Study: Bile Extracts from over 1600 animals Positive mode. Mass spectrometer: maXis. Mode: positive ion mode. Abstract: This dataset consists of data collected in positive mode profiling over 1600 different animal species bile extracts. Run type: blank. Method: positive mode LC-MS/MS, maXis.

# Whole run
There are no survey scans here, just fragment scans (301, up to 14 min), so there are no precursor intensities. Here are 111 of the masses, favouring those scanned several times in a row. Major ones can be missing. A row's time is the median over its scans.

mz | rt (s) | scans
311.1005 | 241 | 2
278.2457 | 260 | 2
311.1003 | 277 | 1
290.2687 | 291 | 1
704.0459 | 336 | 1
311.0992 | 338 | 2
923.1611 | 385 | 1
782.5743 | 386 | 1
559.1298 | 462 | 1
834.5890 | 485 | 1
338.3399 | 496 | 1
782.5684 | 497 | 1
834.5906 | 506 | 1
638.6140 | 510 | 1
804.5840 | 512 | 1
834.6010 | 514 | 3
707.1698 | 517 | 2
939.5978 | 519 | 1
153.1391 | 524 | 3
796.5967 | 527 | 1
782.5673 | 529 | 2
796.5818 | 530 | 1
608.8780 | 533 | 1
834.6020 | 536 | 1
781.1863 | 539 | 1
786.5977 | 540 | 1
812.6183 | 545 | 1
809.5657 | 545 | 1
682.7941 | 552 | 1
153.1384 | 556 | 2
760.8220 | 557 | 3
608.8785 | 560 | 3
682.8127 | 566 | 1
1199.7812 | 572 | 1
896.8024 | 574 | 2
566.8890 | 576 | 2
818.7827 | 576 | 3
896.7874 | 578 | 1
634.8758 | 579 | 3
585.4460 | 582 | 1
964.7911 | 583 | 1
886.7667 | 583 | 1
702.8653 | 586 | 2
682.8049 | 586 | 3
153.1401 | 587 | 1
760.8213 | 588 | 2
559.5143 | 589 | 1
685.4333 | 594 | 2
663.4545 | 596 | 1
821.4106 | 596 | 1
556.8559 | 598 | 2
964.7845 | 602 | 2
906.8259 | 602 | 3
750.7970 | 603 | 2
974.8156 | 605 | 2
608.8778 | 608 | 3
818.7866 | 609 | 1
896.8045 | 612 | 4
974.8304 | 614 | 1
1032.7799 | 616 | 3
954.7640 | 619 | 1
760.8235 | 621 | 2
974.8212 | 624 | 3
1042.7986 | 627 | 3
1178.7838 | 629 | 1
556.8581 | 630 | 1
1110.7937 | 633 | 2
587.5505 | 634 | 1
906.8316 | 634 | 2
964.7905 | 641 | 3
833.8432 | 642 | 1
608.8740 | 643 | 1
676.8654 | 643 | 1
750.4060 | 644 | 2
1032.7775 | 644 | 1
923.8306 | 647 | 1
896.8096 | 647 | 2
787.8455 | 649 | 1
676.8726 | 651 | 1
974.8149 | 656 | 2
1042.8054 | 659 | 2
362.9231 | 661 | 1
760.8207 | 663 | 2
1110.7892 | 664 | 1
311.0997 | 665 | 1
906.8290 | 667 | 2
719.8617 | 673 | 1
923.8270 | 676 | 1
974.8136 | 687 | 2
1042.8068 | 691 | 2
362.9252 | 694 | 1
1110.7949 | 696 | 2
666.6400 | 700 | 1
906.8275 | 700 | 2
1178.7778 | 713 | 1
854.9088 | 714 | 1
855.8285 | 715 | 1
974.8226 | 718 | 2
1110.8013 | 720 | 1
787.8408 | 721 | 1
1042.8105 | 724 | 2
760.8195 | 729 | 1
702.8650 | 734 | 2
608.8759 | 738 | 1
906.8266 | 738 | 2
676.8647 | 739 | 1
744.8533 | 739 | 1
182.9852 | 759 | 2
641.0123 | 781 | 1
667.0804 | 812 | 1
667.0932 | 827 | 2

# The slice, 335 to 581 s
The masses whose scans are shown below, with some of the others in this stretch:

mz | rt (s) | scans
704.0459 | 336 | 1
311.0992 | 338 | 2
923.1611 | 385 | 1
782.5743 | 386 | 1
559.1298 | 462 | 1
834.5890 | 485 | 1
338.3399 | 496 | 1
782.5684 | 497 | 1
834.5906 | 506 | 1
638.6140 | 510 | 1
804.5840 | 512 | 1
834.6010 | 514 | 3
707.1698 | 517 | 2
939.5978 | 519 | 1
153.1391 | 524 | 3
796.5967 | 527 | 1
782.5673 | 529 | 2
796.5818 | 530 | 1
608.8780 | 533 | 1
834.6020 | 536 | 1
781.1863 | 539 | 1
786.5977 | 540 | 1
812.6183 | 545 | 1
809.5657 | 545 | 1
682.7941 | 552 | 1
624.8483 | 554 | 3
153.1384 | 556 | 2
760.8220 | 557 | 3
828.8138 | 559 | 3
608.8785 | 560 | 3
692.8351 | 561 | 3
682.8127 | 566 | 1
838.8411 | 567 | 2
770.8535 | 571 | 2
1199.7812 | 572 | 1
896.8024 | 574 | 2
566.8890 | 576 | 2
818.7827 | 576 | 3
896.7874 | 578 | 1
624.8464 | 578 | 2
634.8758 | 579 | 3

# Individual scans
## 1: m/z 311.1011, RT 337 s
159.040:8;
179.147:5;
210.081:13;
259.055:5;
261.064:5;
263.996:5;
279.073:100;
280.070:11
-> Tentatively COC(=O)c1cccnc1Nc1cccc(C(F)(F)F)c1C (C15H13F3N2O2, [M+H]+).
Ranked candidates for C15H13F3N2O2 [M+H]+: 66% COC(=O)c1cccnc1Nc1cccc(C(F)(F)F)c1C; 34% none of these
Annotated peaks: 279.073 = C14H10F3N2O+ (CH4O lost); 261.064 = C14H8F3N2+; 159.040 = C8H6F3+ (C7H8N2O2 lost)

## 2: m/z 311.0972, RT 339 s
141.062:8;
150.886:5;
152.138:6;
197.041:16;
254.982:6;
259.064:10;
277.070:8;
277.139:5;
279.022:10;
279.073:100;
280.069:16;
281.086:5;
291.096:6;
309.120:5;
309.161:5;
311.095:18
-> Tentatively COC(=O)c1cccnc1Nc1cccc(C(F)(F)F)c1C (C15H13F3N2O2, [M+H]+). This scan alone may not settle the call.
Ranked candidates for C15H13F3N2O2 [M+H]+: 64% COC(=O)c1cccnc1Nc1cccc(C(F)(F)F)c1C; 36% none of these
Annotated peaks: 291.096 = C15H13F2N2O2+ (HF lost); 279.073 = C14H10F3N2O+ (CH4O lost); 141.062 = C4H8F3N2+ (C11H6O2 lost)

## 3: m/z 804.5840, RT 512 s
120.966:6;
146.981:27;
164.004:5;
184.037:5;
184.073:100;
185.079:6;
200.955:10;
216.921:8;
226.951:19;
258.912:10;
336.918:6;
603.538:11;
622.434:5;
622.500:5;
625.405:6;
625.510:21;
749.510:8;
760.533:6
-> Tentatively the lipid PC 36:2;O (C44H84NO9P, [M+H]+). What was isolated is the M+2 isotope of that ion.

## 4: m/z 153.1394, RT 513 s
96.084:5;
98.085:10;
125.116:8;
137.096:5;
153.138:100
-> Best ion formula, uncertain: C9H17N2+.

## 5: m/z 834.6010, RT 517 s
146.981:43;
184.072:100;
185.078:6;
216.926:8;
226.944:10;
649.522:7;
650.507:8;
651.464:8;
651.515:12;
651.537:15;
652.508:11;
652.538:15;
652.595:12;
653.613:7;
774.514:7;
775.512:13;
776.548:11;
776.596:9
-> Likely the lipid PC 40:6 (C48H84NO8P, [M+H]+).
Annotated peaks: 184.072 = C5H15NO4P+

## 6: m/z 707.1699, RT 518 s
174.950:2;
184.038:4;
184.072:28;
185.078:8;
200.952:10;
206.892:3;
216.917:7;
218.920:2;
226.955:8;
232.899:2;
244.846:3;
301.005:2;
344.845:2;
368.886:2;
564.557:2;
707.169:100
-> Reads as siloxane background ion. This scan alone may not settle the call.

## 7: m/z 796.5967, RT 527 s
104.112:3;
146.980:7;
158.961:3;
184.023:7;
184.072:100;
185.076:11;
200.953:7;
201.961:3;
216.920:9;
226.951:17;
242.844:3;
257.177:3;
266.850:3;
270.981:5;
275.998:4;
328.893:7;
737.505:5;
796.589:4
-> Best ion formula, uncertain: C46H85NO7P+. What was isolated is the M+2 isotope of that ion.

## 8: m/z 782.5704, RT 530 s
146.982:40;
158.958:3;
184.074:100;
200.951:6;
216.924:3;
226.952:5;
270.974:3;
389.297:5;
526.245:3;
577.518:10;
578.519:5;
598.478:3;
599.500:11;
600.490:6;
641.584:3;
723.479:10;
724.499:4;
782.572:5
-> Best ion formula, uncertain: C42H82NNaO8P+.

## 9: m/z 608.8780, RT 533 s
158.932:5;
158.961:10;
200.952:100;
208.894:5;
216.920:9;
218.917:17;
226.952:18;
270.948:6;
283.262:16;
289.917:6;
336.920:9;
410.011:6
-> Reads as inorganic or metal-containing ion.

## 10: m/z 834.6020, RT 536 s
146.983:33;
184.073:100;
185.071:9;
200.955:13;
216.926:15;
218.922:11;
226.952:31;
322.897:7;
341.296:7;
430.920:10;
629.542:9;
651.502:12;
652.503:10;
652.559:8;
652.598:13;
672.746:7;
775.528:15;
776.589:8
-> Tentatively the lipid PC 40:6 (C48H84NO8P, [M+H]+).
Annotated peaks: 776.589 = C46H83NO6P+ (C2H2O2 lost); 775.528 = C45H76O8P+ (C3H9N lost); 651.502 = C42H67O5+; 184.073 = C5H15NO4P+; 146.983 = C4H4O4P+

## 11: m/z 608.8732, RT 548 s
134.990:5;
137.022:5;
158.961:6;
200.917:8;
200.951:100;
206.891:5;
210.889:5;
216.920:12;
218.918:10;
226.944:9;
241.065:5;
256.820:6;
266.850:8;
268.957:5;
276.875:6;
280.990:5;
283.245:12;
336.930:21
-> Reads as inorganic or metal-containing ion. This scan alone may not settle the call.

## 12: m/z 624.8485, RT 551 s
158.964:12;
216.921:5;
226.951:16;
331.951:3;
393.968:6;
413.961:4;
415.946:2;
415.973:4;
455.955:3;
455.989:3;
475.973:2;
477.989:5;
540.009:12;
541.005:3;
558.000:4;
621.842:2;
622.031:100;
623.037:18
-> Reads as inorganic or metal-containing ion. This scan alone may not settle the call.

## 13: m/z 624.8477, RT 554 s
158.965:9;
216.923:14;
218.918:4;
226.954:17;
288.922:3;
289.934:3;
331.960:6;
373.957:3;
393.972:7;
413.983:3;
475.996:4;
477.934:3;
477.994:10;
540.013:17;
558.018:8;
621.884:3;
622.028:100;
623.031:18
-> Reads as inorganic or metal-containing ion. This scan alone may not settle the call.

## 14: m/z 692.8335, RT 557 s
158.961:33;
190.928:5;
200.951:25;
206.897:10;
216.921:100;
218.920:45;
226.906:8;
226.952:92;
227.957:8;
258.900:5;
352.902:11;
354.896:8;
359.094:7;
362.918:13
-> Reads as inorganic or metal-containing ion.

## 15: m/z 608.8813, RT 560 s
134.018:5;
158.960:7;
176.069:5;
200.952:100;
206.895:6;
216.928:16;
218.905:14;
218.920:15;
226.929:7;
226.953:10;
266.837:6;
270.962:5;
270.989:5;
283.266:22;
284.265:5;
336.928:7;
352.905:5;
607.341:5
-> Reads as inorganic or metal-containing ion. This scan alone may not settle the call.

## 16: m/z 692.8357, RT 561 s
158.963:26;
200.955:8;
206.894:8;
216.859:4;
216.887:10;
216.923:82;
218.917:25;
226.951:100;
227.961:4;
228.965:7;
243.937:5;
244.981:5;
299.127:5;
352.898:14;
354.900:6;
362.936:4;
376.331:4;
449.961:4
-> Reads as inorganic or metal-containing ion.

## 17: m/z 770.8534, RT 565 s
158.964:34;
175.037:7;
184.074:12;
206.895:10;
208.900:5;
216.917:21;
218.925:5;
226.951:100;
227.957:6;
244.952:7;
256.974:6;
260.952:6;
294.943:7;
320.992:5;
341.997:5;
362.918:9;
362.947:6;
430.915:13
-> Reads as salt cluster ion.

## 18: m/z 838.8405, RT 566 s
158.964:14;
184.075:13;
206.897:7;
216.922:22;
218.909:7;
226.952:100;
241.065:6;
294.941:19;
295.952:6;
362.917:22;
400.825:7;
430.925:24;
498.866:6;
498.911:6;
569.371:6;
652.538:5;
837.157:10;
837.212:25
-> Reads as salt cluster ion. This scan alone may not settle the call.

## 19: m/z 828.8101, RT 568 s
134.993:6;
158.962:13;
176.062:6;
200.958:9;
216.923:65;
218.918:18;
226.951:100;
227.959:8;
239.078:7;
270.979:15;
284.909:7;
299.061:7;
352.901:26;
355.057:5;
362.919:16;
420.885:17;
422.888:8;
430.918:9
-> Probably not a sample metabolite as such: salt cluster ion, C11H11O22ClNa13+. This scan alone may not settle the call.

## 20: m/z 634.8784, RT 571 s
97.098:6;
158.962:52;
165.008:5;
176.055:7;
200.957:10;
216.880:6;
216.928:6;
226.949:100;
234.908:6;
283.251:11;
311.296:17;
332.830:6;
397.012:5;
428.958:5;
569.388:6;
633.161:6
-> Reads as salt cluster ion.

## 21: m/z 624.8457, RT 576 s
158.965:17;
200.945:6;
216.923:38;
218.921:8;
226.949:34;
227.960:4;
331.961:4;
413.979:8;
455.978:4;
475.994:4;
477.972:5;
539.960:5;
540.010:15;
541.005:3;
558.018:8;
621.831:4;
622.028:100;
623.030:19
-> Reads as inorganic or metal-containing ion. This scan alone may not settle the call.

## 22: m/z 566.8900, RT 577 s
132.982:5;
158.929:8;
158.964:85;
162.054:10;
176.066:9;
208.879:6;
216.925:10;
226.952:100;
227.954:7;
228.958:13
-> Reads as salt cluster ion.

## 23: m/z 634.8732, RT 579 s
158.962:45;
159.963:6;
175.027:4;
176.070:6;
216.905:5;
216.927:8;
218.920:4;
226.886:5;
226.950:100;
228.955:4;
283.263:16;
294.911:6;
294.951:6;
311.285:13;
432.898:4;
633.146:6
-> Reads as salt cluster ion.

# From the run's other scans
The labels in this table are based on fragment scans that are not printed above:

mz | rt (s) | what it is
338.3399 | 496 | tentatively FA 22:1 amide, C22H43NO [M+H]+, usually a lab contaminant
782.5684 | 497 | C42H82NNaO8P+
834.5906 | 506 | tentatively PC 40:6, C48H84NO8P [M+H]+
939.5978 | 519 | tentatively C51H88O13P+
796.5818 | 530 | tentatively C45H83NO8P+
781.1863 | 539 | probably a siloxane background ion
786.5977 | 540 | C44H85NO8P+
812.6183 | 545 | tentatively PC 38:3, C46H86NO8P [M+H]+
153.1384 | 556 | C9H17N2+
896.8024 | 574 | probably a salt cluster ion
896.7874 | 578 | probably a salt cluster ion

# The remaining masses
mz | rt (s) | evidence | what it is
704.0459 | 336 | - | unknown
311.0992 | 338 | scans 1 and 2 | tentatively COC(=O)c1cccnc1Nc1cccc(C(F)(F)F)c1C, C15H13F3N2O2 [M+H]+
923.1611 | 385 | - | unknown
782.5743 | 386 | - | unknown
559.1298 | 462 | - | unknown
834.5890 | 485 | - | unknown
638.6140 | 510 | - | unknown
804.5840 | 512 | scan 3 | perhaps an isotope peak of C44H85NO9P+
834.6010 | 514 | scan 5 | likely PC 40:6, C48H84NO8P [M+H]+
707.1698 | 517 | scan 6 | probably a siloxane background ion
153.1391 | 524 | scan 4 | tentatively C9H17N2+
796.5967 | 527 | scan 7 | perhaps an isotope peak of C46H85NO7P+
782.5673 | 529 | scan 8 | tentatively C42H82NNaO8P+
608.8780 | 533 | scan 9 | probably an inorganic or metal-containing ion
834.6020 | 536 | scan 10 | tentatively PC 40:6, C48H84NO8P [M+H]+
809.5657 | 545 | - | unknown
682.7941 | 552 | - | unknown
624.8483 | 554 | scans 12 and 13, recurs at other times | probably an inorganic or metal-containing ion (perhaps background, or a peak's tail)
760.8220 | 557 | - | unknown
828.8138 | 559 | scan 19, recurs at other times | probably a salt cluster ion (perhaps background, or a peak's tail)
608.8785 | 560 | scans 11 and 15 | probably an inorganic or metal-containing ion
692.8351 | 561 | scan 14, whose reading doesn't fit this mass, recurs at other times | unknown (perhaps background, or a peak's tail)
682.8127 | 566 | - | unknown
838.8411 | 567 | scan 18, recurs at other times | probably a salt cluster ion (perhaps background, or a peak's tail)
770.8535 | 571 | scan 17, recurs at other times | probably a salt cluster ion (perhaps background, or a peak's tail)
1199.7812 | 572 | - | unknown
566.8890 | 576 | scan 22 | probably a salt cluster ion
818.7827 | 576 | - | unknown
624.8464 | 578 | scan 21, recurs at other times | probably an inorganic or metal-containing ion (perhaps background, or a peak's tail)
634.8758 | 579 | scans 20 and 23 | probably a salt cluster ion